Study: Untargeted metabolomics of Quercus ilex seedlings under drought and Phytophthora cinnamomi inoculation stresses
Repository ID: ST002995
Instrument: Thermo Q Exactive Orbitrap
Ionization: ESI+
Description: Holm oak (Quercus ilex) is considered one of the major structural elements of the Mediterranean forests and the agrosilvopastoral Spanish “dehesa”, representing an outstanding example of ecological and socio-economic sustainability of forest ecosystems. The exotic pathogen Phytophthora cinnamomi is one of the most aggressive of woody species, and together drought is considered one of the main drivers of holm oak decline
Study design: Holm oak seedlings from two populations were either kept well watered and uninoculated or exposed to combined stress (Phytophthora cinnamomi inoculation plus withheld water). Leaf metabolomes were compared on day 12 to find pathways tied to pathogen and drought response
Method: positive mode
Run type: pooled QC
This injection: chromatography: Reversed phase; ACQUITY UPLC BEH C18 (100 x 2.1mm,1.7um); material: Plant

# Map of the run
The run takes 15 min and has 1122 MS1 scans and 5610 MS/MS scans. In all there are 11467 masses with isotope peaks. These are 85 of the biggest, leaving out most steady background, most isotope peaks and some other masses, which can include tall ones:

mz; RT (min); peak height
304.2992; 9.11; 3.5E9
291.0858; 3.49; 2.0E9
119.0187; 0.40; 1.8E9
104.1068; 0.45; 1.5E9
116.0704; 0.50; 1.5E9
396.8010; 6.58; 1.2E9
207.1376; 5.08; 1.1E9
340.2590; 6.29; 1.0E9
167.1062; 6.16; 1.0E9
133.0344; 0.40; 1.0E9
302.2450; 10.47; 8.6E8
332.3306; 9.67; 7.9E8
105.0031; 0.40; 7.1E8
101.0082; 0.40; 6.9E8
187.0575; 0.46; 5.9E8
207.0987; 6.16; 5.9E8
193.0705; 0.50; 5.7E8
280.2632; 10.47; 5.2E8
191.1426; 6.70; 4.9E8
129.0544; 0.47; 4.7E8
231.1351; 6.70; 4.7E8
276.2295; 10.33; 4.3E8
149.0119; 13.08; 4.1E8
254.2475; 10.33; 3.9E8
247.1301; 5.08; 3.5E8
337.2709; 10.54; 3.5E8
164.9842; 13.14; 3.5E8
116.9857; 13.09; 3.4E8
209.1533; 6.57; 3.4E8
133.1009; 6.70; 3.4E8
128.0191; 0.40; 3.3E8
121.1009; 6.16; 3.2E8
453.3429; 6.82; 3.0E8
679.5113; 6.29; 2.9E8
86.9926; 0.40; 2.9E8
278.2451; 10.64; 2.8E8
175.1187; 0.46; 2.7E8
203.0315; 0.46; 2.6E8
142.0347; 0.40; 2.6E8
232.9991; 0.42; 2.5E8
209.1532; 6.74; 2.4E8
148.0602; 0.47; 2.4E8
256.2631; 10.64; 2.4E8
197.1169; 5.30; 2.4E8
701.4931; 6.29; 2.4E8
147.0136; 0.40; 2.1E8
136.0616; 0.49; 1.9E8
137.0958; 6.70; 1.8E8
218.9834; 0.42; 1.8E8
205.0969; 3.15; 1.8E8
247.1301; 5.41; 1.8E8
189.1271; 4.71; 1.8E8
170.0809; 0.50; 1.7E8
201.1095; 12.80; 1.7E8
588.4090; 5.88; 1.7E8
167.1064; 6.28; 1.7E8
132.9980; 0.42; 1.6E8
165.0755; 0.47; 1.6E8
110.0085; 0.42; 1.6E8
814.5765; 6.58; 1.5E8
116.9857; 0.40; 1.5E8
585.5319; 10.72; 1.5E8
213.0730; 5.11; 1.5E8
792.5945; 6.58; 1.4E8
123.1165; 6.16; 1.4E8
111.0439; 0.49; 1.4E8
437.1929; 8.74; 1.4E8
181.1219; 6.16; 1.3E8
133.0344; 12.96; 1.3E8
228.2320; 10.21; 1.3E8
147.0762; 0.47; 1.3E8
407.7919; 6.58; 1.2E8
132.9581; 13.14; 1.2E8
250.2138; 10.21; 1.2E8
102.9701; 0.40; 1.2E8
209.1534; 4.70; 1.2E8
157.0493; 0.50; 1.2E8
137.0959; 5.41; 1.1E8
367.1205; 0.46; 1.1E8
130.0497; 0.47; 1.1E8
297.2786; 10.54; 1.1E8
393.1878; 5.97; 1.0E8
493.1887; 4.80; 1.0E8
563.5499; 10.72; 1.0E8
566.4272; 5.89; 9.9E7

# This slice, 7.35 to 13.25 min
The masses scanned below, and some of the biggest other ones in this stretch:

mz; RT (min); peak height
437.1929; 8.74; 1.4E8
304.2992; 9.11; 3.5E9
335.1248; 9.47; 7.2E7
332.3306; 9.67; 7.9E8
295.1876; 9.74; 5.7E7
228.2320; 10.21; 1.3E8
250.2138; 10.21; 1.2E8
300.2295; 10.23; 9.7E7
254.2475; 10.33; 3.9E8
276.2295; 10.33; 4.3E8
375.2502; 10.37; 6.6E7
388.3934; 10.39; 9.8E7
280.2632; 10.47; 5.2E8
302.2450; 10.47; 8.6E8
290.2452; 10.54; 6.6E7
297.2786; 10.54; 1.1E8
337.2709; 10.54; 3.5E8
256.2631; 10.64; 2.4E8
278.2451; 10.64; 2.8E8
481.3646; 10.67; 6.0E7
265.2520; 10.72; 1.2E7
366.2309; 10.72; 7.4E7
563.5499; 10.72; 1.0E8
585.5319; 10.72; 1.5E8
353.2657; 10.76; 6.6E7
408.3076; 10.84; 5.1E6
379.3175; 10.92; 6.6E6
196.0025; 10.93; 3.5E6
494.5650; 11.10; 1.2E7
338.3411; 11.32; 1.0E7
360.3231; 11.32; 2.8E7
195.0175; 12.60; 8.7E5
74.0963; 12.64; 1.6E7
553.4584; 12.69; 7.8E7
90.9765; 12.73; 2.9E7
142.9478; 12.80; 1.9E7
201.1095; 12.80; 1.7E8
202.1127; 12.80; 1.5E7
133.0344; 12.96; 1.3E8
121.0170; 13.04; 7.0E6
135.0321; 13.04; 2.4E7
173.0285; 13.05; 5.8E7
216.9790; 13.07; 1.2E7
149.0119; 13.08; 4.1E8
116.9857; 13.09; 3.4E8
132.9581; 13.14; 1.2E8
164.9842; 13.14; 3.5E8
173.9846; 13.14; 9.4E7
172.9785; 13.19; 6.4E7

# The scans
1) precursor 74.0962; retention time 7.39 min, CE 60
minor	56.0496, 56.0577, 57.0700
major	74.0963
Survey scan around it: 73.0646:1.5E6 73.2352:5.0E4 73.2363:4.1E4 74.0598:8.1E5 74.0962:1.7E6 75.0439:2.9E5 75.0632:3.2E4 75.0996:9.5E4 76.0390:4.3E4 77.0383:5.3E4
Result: The ion is C4H12N+.

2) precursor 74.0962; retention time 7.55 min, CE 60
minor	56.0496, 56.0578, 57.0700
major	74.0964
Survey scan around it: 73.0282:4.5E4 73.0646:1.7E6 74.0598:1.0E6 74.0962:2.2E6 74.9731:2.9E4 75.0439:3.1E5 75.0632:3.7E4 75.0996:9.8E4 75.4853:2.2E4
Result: The ion is C4H12N+.

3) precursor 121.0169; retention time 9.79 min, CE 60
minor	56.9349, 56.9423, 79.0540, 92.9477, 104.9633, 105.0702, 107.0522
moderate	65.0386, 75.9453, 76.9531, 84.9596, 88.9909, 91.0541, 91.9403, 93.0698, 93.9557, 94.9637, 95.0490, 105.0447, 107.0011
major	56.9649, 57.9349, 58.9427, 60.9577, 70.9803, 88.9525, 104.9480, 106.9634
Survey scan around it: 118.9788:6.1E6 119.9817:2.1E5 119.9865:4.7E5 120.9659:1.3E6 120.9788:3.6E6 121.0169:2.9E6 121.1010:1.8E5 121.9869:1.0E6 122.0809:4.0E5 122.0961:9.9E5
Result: Reads as inorganic or metal-containing ion. The spectrum may be mixed.

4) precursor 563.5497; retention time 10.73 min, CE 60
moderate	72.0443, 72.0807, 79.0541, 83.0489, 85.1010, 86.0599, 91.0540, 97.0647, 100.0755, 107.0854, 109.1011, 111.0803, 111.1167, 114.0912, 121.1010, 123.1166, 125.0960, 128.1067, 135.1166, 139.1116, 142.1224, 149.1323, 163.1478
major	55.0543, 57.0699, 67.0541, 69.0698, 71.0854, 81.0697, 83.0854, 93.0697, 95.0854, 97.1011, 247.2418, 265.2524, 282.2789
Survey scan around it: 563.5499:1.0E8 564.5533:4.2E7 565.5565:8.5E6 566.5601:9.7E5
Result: The ion is C36H71N2O2+. Likely class: Fatty Acyls.
Peak formulas, by exact mass:
  55.0543 C4H7+
  57.0699 C4H9+
  67.0541 C5H7+
  69.0698 C5H9+
  71.0854 C5H11+
  72.0443 C3H6NO+
  72.0807 C4H10N+
  79.0541 C6H7+
  81.0697 C6H9+
  83.0489 C5H7O+
  83.0854 C6H11+
  85.1010 C6H13+
  86.0599 C4H8NO+
  91.0540 C7H7+
  93.0697 C7H9+
  95.0854 C7H11+
  97.0647 C6H9O+
  97.1011 C7H13+
  100.0755 C5H10NO+
  107.0854 C8H11+
  109.1011 C8H13+
  111.0803 C7H11O+
  111.1167 C8H15+
  114.0912 C6H12NO+
  121.1010 C9H13+
  123.1166 C9H15+
  125.0960 C8H13O+
  128.1067 C7H14NO+
  135.1166 C10H15+
  139.1116 C9H15O+
  142.1224 C8H16NO+
  149.1323 C11H17+
  163.1478 C12H19+
  247.2418 C18H31+
  265.2524 C18H33O+
  282.2789 C18H36NO+

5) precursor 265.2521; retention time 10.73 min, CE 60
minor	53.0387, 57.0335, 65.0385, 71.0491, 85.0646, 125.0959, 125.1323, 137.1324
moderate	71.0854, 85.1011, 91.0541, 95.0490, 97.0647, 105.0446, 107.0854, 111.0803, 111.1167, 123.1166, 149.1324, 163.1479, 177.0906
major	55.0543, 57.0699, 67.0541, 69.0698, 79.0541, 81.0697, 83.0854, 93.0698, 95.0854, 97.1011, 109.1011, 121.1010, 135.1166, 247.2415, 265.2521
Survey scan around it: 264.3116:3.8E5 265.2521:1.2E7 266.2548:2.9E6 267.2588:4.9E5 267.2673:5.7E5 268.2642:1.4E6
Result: Comes out with scan 4, which has this ion among its fragments, so it may be a piece broken off in the ion source. From this scan alone: The ion is C18H33O+. Likely class: Fatty Acyls.
Peak formulas, by exact mass:
  55.0543 C4H7+
  57.0699 C4H9+
  67.0541 C5H7+
  69.0698 C5H9+
  71.0491 C4H7O+
  71.0854 C5H11+
  79.0541 C6H7+
  81.0697 C6H9+
  83.0854 C6H11+
  85.0646 C5H9O+
  85.1011 C6H13+
  91.0541 C7H7+
  93.0698 C7H9+
  95.0490 C6H7O+
  95.0854 C7H11+
  97.0647 C6H9O+
  97.1011 C7H13+
  107.0854 C8H11+
  109.1011 C8H13+
  111.0803 C7H11O+
  111.1167 C8H15+
  121.1010 C9H13+
  123.1166 C9H15+
  125.0959 C8H13O+
  135.1166 C10H15+
  137.1324 C10H17+
  149.1324 C11H17+
  163.1479 C12H19+
  247.2415 C18H31+ (loss of H2O)
  265.2521 precursor

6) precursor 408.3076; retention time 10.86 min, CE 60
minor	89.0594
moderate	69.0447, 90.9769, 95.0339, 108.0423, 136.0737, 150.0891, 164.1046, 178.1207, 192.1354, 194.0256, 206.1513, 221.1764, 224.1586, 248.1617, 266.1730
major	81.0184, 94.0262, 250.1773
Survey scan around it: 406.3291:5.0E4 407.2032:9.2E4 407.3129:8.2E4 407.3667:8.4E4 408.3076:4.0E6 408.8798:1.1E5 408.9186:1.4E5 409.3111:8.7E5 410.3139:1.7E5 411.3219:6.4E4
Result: Tentative formulas, best first: C22H43NNaO4+ 0.15. Small ions: 69.0447 C3H5N2+.

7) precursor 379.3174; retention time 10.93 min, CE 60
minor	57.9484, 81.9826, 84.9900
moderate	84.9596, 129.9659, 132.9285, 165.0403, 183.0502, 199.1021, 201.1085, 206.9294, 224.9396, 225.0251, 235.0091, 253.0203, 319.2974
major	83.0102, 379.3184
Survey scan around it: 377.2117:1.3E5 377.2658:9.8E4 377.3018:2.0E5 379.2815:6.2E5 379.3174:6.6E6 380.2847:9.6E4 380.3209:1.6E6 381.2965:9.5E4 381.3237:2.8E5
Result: Losses from the precursor: C2H4O2 to 319.2974. Small ions: 165.0403 C6H5N4O2+.

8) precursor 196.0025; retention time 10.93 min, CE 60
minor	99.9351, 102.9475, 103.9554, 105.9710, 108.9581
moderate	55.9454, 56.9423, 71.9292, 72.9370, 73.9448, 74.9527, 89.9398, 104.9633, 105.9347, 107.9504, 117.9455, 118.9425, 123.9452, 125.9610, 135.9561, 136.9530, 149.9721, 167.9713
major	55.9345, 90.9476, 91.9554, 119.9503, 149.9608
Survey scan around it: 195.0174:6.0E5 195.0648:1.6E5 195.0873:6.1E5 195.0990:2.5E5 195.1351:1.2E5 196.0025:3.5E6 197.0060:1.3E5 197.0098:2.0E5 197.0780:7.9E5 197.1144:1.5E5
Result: Reads as inorganic or metal-containing ion.

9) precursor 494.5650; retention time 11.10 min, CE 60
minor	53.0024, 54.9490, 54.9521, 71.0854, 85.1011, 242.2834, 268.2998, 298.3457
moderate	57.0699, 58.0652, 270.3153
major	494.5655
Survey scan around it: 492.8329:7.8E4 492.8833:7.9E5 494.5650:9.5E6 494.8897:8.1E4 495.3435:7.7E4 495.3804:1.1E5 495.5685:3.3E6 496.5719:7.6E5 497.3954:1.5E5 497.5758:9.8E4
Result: The ion is C34H72N+. Likely class: Organonitrogen compounds.
Peak formulas, by exact mass:
  57.0699 C4H9+
  58.0652 C3H8N+
  71.0854 C5H11+
  85.1011 C6H13+
  242.2834 C16H36N+
  268.2998 C18H38N+
  270.3153 C18H40N+
  298.3457 C20H44N+
  494.5655 precursor

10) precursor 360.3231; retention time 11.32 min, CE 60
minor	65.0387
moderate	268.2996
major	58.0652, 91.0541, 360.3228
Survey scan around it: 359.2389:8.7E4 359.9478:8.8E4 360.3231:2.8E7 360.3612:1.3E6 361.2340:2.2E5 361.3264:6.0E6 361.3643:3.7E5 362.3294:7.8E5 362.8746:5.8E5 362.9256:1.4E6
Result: Tentatively the lipid FA 22:1 amide (C22H43NO, [M+Na]+). This ion alone may not settle the call.
Peak formulas, by exact mass:
  58.0652 C3H8N+
  91.0541 C7H7+
  268.2996 C18H38N+ (loss of C4H5NaO)
  360.3228 precursor

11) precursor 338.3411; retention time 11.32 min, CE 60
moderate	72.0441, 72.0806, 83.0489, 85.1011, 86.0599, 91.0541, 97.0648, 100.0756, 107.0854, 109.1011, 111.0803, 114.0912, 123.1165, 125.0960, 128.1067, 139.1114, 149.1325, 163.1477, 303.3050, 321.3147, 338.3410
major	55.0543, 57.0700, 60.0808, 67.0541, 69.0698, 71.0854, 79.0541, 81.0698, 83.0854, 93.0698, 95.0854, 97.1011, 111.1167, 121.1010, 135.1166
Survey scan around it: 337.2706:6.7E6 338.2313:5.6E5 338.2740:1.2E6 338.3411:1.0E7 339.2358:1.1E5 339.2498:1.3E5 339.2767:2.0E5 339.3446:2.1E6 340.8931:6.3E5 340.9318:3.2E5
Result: Elutes with scan 10, and together they fit one molecule, C22H43NO, as [M+Na]+ there and [M+H]+ here. So this ion is probably C22H44NO+.
Peak formulas, by exact mass:
  55.0543 C4H7+
  57.0700 C4H9+
  60.0808 C3H10N+
  67.0541 C5H7+
  69.0698 C5H9+
  71.0854 C5H11+
  72.0441 C3H6NO+
  72.0806 C4H10N+
  79.0541 C6H7+
  81.0698 C6H9+
  83.0489 C5H7O+
  83.0854 C6H11+
  85.1011 C6H13+
  86.0599 C4H8NO+
  91.0541 C7H7+
  93.0698 C7H9+
  95.0854 C7H11+
  97.0648 C6H9O+
  97.1011 C7H13+
  100.0756 C5H10NO+
  107.0854 C8H11+
  109.1011 C8H13+
  111.0803 C7H11O+
  111.1167 C8H15+
  114.0912 C6H12NO+
  121.1010 C9H13+
  123.1165 C9H15+
  125.0960 C8H13O+
  128.1067 C7H14NO+
  135.1166 C10H15+
  139.1114 C9H15O+
  149.1325 C11H17+
  163.1477 C12H19+
  303.3050 C22H39+ (loss of H2O + NH3)
  321.3147 C22H41O+ (loss of NH3)
  338.3410 precursor

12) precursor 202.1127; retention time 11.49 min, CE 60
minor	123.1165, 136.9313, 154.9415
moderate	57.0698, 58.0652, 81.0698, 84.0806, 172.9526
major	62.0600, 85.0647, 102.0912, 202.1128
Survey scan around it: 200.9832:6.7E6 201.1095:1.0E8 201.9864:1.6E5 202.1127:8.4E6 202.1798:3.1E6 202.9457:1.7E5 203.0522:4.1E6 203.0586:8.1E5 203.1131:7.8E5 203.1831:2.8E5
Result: Unknown.

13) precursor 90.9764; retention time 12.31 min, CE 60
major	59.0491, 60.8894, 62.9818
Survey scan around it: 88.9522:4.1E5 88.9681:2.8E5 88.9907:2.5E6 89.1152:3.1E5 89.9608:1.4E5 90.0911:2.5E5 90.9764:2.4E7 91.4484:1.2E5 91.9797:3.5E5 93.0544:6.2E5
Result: Reads as salt cluster ion. This scan alone may not settle the call.

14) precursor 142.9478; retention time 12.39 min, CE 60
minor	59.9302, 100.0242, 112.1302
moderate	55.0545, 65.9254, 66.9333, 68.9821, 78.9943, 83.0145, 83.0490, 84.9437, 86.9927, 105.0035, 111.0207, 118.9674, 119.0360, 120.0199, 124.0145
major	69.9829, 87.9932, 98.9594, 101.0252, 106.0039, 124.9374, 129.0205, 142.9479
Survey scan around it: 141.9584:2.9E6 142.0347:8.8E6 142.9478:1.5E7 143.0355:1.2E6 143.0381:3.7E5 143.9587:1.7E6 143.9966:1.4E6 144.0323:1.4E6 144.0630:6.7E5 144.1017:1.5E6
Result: Losses from the precursor: H2O to 124.9374.

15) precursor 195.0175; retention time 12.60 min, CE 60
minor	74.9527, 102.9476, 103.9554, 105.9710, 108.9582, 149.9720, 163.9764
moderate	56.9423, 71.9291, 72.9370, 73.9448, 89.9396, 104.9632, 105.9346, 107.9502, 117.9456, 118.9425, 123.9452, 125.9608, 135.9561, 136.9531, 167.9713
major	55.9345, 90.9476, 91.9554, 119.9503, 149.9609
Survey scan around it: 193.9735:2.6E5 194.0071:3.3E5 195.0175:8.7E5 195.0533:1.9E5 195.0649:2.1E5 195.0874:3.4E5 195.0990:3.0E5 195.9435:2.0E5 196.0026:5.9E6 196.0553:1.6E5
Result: Reads as inorganic or metal-containing ion. The spectrum may be mixed.

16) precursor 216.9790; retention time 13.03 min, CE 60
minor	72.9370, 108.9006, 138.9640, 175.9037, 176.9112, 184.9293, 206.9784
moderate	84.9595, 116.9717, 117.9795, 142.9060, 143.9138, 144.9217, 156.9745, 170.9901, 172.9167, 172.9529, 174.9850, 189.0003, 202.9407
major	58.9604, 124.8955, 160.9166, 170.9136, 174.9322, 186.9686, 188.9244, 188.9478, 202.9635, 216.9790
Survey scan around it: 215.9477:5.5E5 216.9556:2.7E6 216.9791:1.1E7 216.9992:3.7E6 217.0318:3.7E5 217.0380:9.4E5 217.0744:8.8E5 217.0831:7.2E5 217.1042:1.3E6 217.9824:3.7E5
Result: Reads as inorganic or metal-containing ion. The spectrum may be mixed.

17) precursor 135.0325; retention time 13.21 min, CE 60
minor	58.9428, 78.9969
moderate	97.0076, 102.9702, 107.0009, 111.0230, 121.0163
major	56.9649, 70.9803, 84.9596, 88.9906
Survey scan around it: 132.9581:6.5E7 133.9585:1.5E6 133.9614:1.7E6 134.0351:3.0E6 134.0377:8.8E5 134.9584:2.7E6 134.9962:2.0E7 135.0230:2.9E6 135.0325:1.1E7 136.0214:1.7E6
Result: Losses from the precursor: C2H6O to 88.9906. The spectrum may be mixed.

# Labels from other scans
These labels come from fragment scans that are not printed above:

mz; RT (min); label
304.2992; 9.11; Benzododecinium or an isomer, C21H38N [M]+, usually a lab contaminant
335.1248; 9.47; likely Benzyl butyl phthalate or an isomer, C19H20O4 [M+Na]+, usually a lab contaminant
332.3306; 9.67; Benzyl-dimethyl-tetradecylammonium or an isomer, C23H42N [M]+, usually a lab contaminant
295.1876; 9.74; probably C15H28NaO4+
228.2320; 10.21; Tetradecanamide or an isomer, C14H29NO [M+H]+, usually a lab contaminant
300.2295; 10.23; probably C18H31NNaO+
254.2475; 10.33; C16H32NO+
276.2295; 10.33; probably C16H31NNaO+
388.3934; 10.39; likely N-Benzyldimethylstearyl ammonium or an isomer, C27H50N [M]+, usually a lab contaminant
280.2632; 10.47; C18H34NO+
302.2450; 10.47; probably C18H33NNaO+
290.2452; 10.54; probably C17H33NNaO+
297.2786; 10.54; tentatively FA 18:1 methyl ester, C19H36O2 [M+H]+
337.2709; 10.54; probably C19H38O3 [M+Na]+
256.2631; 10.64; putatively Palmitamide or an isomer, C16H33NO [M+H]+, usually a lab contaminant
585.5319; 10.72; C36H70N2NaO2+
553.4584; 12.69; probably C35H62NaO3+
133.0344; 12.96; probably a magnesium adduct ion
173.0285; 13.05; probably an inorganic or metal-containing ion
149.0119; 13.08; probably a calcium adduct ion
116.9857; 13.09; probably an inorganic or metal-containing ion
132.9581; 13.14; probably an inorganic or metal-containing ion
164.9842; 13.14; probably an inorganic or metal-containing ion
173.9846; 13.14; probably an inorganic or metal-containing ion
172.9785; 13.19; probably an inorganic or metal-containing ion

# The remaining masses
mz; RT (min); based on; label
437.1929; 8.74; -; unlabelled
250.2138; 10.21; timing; probably [M+Na]+ of the molecule that gives 228.2320 (Tetradecanamide or an isomer), usually a lab contaminant
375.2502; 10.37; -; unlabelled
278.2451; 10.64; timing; probably [M+Na]+ of the molecule that gives 256.2631 (putatively Palmitamide or an isomer), usually a lab contaminant
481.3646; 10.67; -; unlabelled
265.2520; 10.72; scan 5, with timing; C18H33O+, probably an in-source fragment of the molecule that gives 563.5499 (C36H71N2O2+)
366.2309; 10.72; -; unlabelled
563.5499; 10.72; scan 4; C36H71N2O2+
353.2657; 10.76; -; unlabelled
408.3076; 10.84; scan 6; unlabelled
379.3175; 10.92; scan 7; unlabelled
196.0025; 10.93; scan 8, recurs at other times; probably an inorganic or metal-containing ion (perhaps background, or a peak's tail)
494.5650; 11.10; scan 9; C34H72N+
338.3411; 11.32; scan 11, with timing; probably [M+H]+ of the molecule that gives 360.3231 (tentatively FA 22:1 amide), usually a lab contaminant
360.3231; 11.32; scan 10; tentatively FA 22:1 amide, C22H43NO [M+Na]+, usually a lab contaminant
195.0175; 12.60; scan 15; probably an inorganic or metal-containing ion
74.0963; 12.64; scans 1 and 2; probably C4H12N+
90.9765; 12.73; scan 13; probably a salt cluster ion
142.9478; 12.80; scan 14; unlabelled
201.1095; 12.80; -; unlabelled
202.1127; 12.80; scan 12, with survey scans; probably an isotope peak of 201.1095
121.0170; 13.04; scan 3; probably an inorganic or metal-containing ion
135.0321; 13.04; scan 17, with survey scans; probably an isotope peak of 133.0344
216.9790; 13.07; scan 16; probably an inorganic or metal-containing ion

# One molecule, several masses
- At 10.21 min, 2 masses probably come from one molecule, Tetradecanamide or an isomer (C14H29NO), usually a lab contaminant: 228.2320 [M+H]+ and 250.2138 [M+Na]+.
- At 10.64 min, 2 masses probably come from one molecule, putatively Palmitamide or an isomer (C16H33NO), usually a lab contaminant: 256.2631 [M+H]+ and 278.2451 [M+Na]+.
- At 11.32 min, 2 masses probably come from one molecule, tentatively FA 22:1 amide (C22H43NO), usually a lab contaminant: 360.3231 [M+Na]+ and 338.3411 [M+H]+.